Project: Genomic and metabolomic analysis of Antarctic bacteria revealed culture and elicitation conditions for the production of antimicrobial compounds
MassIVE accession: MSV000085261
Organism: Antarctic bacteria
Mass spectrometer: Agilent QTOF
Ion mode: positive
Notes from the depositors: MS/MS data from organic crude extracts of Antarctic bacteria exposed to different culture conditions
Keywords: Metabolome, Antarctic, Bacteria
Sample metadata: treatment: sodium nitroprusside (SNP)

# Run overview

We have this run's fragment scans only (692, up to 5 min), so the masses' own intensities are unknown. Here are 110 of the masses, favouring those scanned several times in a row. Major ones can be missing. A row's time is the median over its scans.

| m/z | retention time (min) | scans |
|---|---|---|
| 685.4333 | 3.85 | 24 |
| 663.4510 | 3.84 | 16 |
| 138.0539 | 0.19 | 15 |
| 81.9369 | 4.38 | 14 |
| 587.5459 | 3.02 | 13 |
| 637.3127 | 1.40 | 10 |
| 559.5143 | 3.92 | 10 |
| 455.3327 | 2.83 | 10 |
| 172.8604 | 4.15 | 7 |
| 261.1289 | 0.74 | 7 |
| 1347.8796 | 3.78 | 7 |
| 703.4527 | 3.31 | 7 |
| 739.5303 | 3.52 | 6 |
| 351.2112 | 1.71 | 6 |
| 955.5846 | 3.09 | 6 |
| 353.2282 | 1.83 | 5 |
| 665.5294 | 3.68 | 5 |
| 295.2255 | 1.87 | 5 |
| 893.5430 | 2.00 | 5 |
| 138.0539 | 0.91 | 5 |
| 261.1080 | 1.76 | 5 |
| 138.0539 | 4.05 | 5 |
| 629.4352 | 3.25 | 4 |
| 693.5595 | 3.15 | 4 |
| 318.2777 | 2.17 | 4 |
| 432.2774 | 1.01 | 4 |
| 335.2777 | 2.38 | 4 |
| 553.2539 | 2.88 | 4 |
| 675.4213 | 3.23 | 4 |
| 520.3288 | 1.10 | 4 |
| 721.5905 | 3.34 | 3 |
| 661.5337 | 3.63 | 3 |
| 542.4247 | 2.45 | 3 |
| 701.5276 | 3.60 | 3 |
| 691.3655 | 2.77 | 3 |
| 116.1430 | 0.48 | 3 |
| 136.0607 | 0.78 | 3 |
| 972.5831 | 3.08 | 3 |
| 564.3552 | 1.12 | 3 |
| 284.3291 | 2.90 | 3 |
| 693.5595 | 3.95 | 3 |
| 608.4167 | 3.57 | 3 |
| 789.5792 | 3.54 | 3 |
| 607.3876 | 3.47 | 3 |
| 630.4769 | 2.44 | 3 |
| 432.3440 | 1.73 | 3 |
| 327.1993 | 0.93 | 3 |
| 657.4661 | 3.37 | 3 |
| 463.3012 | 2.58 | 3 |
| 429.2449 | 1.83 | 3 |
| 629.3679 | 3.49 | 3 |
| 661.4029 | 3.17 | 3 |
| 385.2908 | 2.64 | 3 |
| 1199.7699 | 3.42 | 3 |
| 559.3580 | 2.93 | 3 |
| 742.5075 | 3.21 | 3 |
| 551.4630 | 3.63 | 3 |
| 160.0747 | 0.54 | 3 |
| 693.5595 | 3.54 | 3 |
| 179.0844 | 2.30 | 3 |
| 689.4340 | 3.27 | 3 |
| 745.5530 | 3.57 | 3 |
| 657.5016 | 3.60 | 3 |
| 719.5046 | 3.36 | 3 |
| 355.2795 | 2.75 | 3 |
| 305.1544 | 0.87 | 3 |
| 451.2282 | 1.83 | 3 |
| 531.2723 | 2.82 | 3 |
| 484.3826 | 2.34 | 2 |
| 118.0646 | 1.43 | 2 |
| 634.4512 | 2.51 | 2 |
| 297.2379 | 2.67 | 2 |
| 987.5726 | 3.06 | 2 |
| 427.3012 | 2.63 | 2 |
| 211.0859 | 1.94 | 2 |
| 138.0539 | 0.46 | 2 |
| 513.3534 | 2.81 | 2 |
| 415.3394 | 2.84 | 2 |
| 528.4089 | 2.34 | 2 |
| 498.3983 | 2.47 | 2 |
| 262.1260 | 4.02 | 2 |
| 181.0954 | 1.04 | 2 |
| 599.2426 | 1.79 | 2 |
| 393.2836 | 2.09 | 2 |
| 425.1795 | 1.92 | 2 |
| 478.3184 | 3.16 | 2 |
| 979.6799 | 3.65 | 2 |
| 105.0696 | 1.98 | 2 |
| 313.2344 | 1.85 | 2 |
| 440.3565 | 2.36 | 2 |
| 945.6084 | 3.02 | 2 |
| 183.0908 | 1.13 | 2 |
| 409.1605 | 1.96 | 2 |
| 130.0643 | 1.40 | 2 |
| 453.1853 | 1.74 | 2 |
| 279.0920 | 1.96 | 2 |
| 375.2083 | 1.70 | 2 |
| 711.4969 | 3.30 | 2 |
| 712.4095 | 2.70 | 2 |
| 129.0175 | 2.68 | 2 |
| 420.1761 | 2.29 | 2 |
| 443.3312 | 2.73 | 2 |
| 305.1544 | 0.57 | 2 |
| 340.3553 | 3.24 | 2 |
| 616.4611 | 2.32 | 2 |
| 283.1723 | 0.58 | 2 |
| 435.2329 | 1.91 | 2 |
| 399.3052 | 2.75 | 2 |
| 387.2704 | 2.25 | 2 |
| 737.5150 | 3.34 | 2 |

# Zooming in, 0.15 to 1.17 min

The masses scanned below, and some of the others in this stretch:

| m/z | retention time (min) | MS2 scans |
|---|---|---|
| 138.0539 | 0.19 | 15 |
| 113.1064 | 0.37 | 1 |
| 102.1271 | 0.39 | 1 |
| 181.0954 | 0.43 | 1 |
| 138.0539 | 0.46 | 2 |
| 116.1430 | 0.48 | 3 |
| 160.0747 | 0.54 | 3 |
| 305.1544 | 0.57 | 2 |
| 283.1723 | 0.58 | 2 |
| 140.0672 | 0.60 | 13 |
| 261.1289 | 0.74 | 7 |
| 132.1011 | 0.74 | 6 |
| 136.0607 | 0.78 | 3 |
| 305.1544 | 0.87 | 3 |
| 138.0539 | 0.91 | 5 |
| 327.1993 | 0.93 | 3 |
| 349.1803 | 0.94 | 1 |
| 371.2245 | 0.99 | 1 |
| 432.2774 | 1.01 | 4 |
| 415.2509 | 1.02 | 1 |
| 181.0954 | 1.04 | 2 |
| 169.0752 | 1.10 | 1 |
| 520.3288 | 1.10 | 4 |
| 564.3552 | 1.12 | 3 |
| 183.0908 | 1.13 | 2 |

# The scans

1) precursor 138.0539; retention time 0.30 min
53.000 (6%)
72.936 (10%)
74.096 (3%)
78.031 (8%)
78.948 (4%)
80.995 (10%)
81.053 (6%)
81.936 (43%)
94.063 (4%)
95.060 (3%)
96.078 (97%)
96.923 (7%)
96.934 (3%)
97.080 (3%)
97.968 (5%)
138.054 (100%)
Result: Composition C7H8NO2+; not identified further. This scan alone may not settle the call. Much of the strong signal is not assigned to this ion.

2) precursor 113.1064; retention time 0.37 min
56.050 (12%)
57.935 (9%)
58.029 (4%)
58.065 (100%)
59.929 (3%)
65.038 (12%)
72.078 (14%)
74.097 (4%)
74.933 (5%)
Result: Ion C6H13N2+, likely [M+H]+ of C6H12N2; structure open. Confidence 0.94.
Peak assignments:
  56.050 C3H6N+ loss of C3H7N
  58.065 C3H8N+ loss of C3H5N
  74.097 C4H12N+ loss of C2HN

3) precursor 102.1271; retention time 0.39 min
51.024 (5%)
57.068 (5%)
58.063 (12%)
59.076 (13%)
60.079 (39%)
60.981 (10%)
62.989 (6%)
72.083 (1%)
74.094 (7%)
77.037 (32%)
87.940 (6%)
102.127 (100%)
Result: Composition C6H16N+; not identified further. This scan alone may not settle the call.

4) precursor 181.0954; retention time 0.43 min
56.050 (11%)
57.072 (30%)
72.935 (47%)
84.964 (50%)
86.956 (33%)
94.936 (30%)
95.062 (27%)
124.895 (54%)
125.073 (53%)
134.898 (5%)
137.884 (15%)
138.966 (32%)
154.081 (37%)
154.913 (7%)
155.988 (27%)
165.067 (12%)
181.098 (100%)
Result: Ion formula probably C9H13N2O2+. This scan alone may not settle the call. Much of the strong signal is not assigned to this ion.

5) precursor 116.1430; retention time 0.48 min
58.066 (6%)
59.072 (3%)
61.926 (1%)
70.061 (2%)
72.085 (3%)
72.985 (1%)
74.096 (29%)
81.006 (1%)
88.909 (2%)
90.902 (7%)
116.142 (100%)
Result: Composition C7H18N+; not identified further. Confidence 0.98. Class: Organonitrogen compounds. This scan alone may not settle the call.
Peak assignments:
  58.066 C3H8N+ loss of C4H10
  74.096 C4H12N+ loss of C3H6
  116.142 C7H18N+ precursor
Ranked candidates for C7H18N [M]+:
  ethyl-dimethyl-propan-2-ylazanium, CC[N+](C)(C)C(C)C 0.11
  ethyl-dimethyl-propylazanium, CCC[N+](C)(C)CC 0.10
  not listed 0.79

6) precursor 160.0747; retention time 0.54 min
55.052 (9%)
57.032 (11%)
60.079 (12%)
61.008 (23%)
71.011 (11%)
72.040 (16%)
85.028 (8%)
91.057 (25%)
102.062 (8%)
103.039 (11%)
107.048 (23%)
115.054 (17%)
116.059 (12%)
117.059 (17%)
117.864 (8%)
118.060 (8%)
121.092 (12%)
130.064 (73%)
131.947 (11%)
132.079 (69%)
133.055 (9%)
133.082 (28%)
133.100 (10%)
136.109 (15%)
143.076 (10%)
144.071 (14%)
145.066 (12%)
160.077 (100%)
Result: Neutral losses: CO to 132.079, CH2O to 130.064, CH3NO to 115.054. Low-mass fragments fit 115.054 C9H7+, 85.028 C4H5O2+. No confident formula. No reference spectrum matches.

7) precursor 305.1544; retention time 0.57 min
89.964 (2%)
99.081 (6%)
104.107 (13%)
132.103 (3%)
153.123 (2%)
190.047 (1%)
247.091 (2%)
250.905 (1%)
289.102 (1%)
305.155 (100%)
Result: Ion formula probably C12H26NaO7+. Another ion of the same compound would help confirm this.

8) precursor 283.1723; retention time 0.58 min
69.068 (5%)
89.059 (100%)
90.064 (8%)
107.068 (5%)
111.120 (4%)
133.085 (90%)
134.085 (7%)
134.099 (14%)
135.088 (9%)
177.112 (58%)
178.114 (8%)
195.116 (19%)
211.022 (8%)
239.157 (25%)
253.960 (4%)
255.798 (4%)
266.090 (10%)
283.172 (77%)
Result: [M+H]+ of C12H26O7; a weak lead is Hexaethylene glycol, OCCOCCOCCOCCOCCOCCO or something close to it. Confidence 0.51. Class: Organooxygen compounds. This scan alone may not settle the call.
Peak assignments:
  69.068 C5H9+
  89.059 C4H9O2+
  133.085 C6H13O3+
  177.112 C8H17O4+
  283.172 C12H27O7+ precursor
Ranked candidates for C12H26O7 [M+H]+:
  Hexaethylene glycol, OCCOCCOCCOCCOCCOCCO 0.24
  not listed 0.76

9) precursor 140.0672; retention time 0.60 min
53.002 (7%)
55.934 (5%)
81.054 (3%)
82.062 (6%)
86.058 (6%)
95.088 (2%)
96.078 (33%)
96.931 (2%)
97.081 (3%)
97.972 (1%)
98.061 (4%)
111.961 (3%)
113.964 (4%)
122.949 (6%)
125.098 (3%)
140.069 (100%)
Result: Ion C5H11NNaO2+, likely [M+Na]+ of C5H11NO2; structure open. This scan alone may not settle the call. Confidence 0.80.
Peak assignments:
  53.002 C3HO+
  82.062 C3H9NNa+ loss of C2H2O2
  86.058 C4H8NO+ loss of CH3NaO
  96.078 C4H11NNa+ loss of CO2
  98.061 C5H8NO+
  140.069 C5H11NNaO2+ precursor

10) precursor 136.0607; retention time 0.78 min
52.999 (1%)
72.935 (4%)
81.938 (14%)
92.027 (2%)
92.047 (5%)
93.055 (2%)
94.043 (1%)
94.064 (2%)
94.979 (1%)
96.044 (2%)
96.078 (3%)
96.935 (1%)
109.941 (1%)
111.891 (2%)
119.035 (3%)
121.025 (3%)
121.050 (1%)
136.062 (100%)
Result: Composition C5H6N5+; not identified further. This scan alone may not settle the call.

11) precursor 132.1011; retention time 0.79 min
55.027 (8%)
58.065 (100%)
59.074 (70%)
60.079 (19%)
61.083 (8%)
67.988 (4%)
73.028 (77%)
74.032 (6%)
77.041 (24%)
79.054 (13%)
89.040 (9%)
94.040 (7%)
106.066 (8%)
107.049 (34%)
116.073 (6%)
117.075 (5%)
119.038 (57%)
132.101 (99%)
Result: Composition C6H14NO2+; not identified further. This scan alone may not settle the call. Confidence 0.97.
Peak assignments:
  58.065 C3H8N+ loss of C3H6O2
  73.028 C3H5O2+ loss of C3H9N
  79.054 C6H7+ loss of 2 H2O + NH3
  132.101 C6H14NO2+ precursor
Ranked candidates:
  (2-hydroxy-3-oxopropyl)-trimethylazanium, C[N+](C)(C)CC(O)C=O as [M]+ 0.16
  Beta-alanine betaine, C[N+](C)(C)CCC(=O)[O-] as [M+H]+ 0.07
  not listed 0.77

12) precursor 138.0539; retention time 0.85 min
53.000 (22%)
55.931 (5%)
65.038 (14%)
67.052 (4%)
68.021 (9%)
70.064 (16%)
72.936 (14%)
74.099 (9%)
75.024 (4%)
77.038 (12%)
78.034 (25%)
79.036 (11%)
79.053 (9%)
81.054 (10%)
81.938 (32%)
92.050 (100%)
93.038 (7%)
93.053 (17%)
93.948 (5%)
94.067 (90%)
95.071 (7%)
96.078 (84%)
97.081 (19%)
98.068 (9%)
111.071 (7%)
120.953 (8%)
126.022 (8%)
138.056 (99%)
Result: Composition C7H8NO2+; not identified further.

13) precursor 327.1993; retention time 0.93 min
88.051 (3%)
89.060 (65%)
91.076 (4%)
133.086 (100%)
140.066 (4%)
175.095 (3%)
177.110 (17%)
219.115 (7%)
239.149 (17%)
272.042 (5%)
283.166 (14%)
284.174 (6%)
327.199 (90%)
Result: C14H30O8, seen as [M+H]+; assigned to heptaethylene glycol, OCCOCCOCCOCCOCCOCCOCCO. Confidence 0.92. Class: Organooxygen compounds.
Peak assignments:
  89.060 C4H9O2+ (*CCOCCO)
  91.076 C4H11O2+ (*CCOCCO)
  133.086 C6H13O3+ (*CCOCCOCCO)
  177.110 C8H17O4+ (*CCOCCOCCOCCO)
  239.149 C10H23O6+ (*OCCOCCOCCOCCOCCO)
  327.199 C14H31O8+ precursor
Ranked candidates for C14H30O8 [M+H]+:
  heptaethylene glycol, OCCOCCOCCOCCOCCOCCOCCO 0.92
  not listed 0.08

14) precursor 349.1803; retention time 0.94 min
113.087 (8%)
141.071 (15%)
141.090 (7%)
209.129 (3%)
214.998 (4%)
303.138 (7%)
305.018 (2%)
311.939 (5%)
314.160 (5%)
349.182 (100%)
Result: Appears at about the same time as scan 13, and the two masses fit one molecule, C14H30O8, as [M+H]+ there and [M+Na]+ here. Likely heptaethylene glycol, OCCOCCOCCOCCOCCOCCOCCO (C14H30O8, [M+Na]+). Confidence 0.89. Class: Organooxygen compounds. Another ion of the same compound would help confirm this.
Peak assignments:
  141.071 C11H9+
  141.090 C8H13O2+
  303.138 C12H24NaO7+ loss of C2H6O
  349.182 C14H30NaO8+ precursor

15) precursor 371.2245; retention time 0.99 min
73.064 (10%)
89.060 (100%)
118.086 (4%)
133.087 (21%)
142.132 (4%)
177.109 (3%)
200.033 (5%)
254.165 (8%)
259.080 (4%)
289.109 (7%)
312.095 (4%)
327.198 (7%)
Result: Likely Octaethylene glycol, OCCOCCOCCOCCOCCOCCOCCOCCO (C16H34O9, [M+H]+). Confidence 0.87. Class: Organooxygen compounds.
Peak assignments:
  73.064 C4H9O+
  89.060 C4H9O2+ (*CCOCCO)
  133.087 C6H13O3+ (*CCOCCOCCO)
  327.198 C14H31O8+ loss of C2H4O
Ranked candidates for C16H34O9 [M+H]+:
  Octaethylene glycol, OCCOCCOCCOCCOCCOCCOCCOCCO 0.87
  not listed 0.13

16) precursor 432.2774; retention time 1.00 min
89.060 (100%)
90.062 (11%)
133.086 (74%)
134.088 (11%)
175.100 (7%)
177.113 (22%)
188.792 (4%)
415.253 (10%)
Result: Likely Nonaethylene glycol, OCCOCCOCCOCCOCCOCCOCCOCCOCCO (C18H38O10, [M+NH4]+). Confidence 0.86. Class: Organooxygen compounds.
Peak assignments:
  89.060 C4H9O2+ (*CCOCCO)
  133.086 C6H13O3+ (*CCOCCOCCO)
  177.113 C8H17O4+ (*CCOCCOCCOCCO)
  415.253 C18H39O10+ loss of NH3
Ranked candidates for C18H38O10 [M+NH4]+:
  Nonaethylene glycol, OCCOCCOCCOCCOCCOCCOCCOCCOCCO 0.86
  not listed 0.14

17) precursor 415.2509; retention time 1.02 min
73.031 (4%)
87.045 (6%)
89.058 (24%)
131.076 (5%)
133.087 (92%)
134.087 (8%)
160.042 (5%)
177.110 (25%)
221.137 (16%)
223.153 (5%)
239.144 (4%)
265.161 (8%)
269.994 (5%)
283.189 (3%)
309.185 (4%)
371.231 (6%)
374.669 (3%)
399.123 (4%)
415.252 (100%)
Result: Elutes with scan 16, and together they fit one molecule, C18H38O10, as [M+NH4]+ there and [M+H]+ here. Likely Nonaethylene glycol, OCCOCCOCCOCCOCCOCCOCCOCCOCCO (C18H38O10, [M+H]+). Confidence 0.83. Class: Organooxygen compounds.
Peak assignments:
  87.045 C4H7O2+
  89.058 C4H9O2+ (*CCOCCO)
  133.087 C6H13O3+ (*CCOCCOCCO)
  177.110 C8H17O4+ (*CCOCCOCCOCCO)
  221.137 C10H21O5+ (*CCOCCOCCOCCOCCO)
  223.153 C10H23O5+ (*CCOCCOCCOCCOCCO)
  415.252 C18H39O10+ precursor
Ranked candidates for C18H38O10 [M+H]+:
  Nonaethylene glycol, OCCOCCOCCOCCOCCOCCOCCOCCOCCO 0.83
  not listed 0.17

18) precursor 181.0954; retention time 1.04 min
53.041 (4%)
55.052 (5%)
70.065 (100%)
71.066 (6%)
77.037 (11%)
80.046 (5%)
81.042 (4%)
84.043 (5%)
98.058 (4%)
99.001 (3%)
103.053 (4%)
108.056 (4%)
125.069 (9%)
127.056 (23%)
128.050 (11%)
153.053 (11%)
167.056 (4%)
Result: Composition C9H13N2O2+; not identified further. This scan alone may not settle the call. Confidence 0.92.
Peak assignments:
  70.065 C4H8N+
  77.037 C6H5+
  84.043 C4H6NO+ loss of C5H7NO
  125.069 C6H9N2O+ loss of C3H4O
  128.050 C9H6N+ loss of 2 H2O + NH3

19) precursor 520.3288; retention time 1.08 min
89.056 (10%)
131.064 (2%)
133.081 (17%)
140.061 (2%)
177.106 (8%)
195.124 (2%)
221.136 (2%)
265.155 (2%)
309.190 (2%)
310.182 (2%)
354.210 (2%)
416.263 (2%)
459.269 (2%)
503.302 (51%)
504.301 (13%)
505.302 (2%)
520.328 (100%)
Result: Composition C22H50NO12+; not identified further. Confidence 0.96. Class: Organooxygen compounds. This scan alone may not settle the call.
Peak assignments:
  221.136 C10H21O5+
  503.302 C22H47O12+ loss of NH3
  504.301 C21H46NO12+ loss of CH4
  520.328 C22H50NO12+ precursor

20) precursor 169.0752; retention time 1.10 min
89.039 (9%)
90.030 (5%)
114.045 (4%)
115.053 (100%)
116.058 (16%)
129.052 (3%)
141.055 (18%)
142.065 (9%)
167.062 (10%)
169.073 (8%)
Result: [M+H]+ of C11H8N2; best candidate, uncertain: Norharman, c1ccc2c(c1)[nH]c1cnccc12. Confidence 0.59. Class: Indoles and derivatives.
Peak assignments:
  89.039 C7H5+ loss of C4H4N2
  115.053 C9H7+ loss of C2H2N2
  142.065 C10H8N+ loss of HCN
Ranked candidates for C11H8N2 [M+H]+:
  Norharman, c1ccc2c(c1)[nH]c1cnccc12 0.59
  5-Carboline, c1ccc2c(c1)[nH]c1ccncc12 0.05
  not listed 0.36

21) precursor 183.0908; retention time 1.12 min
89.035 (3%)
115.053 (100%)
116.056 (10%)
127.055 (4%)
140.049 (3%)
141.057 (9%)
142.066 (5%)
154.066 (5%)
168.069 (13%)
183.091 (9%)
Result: Putatively Harman (C12H10N2, [M+H]+): Cc1nccc2c1[nH]c1ccccc12. (Alkaloids and derivatives / Harmala alkaloids).
Peak assignments:
  115.053 C9H7+ loss of C3H4N2
  127.055 C10H7+ loss of C2H4N2
  140.049 C10H6N+ loss of C2H5N
  142.066 C10H8N+ loss of C2H3N
  154.066 C11H8N+ loss of CH3N
  183.091 C12H11N2+ precursor

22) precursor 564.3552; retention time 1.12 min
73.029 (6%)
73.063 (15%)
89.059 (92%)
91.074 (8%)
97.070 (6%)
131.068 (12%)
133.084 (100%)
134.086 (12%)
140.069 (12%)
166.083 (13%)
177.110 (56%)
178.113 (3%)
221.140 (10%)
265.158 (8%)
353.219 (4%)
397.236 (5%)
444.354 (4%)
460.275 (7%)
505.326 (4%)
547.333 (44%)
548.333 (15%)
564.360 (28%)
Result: C24H50O13, [M+NH4]+: dodecaethylene glycol or an isomer (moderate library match). OCCOCCOCCOCCOCCOCCOCCOCCOCCOCCOCCOCCO.
Peak assignments:
  89.059 C4H9O2+
  133.084 C6H13O3+
  177.110 C8H17O4+
  265.158 C19H21O+
  547.333 C24H51O13+ loss of NH3
  564.360 C24H54NO13+ precursor

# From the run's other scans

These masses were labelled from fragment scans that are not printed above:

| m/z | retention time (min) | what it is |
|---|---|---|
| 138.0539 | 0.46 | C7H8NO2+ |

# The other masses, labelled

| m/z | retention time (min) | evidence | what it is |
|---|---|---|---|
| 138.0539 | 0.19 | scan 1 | probably C7H8NO2+ (the spectrum may be mixed) |
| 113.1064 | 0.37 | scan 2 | probably C6H12N2 [M+H]+ |
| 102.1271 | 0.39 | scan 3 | probably C6H16N+ |
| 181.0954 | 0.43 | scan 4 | tentatively C9H13N2O2+ (the spectrum may be mixed) |
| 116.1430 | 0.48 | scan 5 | probably C7H18N+ |
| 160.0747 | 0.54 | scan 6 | not assigned |
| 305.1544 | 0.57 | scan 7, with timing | probably [M+Na]+ of the molecule that gives 283.1723 (tentatively Hexaethylene glycol or an isomer), usually a lab contaminant |
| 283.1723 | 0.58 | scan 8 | tentatively Hexaethylene glycol or an isomer, C12H26O7 [M+H]+, usually a lab contaminant |
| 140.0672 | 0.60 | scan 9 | probably C5H11NO2 [M+Na]+ |
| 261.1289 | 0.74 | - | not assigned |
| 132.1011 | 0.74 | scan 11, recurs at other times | probably C6H14NO2+ (perhaps background, or a peak's tail) |
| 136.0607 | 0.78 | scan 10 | probably C5H6N5+ |
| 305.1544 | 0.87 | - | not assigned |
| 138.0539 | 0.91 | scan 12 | probably C7H8NO2+ |
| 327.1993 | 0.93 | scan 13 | heptaethylene glycol, C14H30O8 [M+H]+, usually a lab contaminant |
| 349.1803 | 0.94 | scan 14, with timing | probably [M+Na]+ of the molecule that gives 327.1993 (heptaethylene glycol), usually a lab contaminant |
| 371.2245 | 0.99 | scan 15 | likely Octaethylene glycol, C16H34O9 [M+H]+, usually a lab contaminant |
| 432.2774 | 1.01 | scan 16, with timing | probably [M+NH4]+ of the molecule that gives 415.2509 (likely Nonaethylene glycol), usually a lab contaminant |
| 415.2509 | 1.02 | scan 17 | likely Nonaethylene glycol, C18H38O10 [M+H]+, usually a lab contaminant |
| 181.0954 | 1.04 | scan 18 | probably C9H13N2O2+ |
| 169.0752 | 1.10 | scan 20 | tentatively Norharman, C11H8N2 [M+H]+ |
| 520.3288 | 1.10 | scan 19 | probably C22H50NO12+ |
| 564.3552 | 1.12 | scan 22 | tentatively dodecaethylene glycol or an isomer, C24H50O13 [M+NH4]+, usually a lab contaminant |
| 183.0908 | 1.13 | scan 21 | putatively Harman, C12H10N2 [M+H]+ |

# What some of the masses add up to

- At 0.58 min, 2 masses probably come from one molecule, tentatively Hexaethylene glycol or an isomer (C12H26O7), usually a lab contaminant: 283.1723 [M+H]+ and 305.1544 [M+Na]+.
- At 0.93 min, 2 masses probably come from one molecule, heptaethylene glycol (C14H30O8), usually a lab contaminant: 327.1993 [M+H]+ and 349.1803 [M+Na]+.
- At 1.02 min, 2 masses probably come from one molecule, likely Nonaethylene glycol (C18H38O10), usually a lab contaminant: 415.2509 [M+H]+ and 432.2774 [M+NH4]+.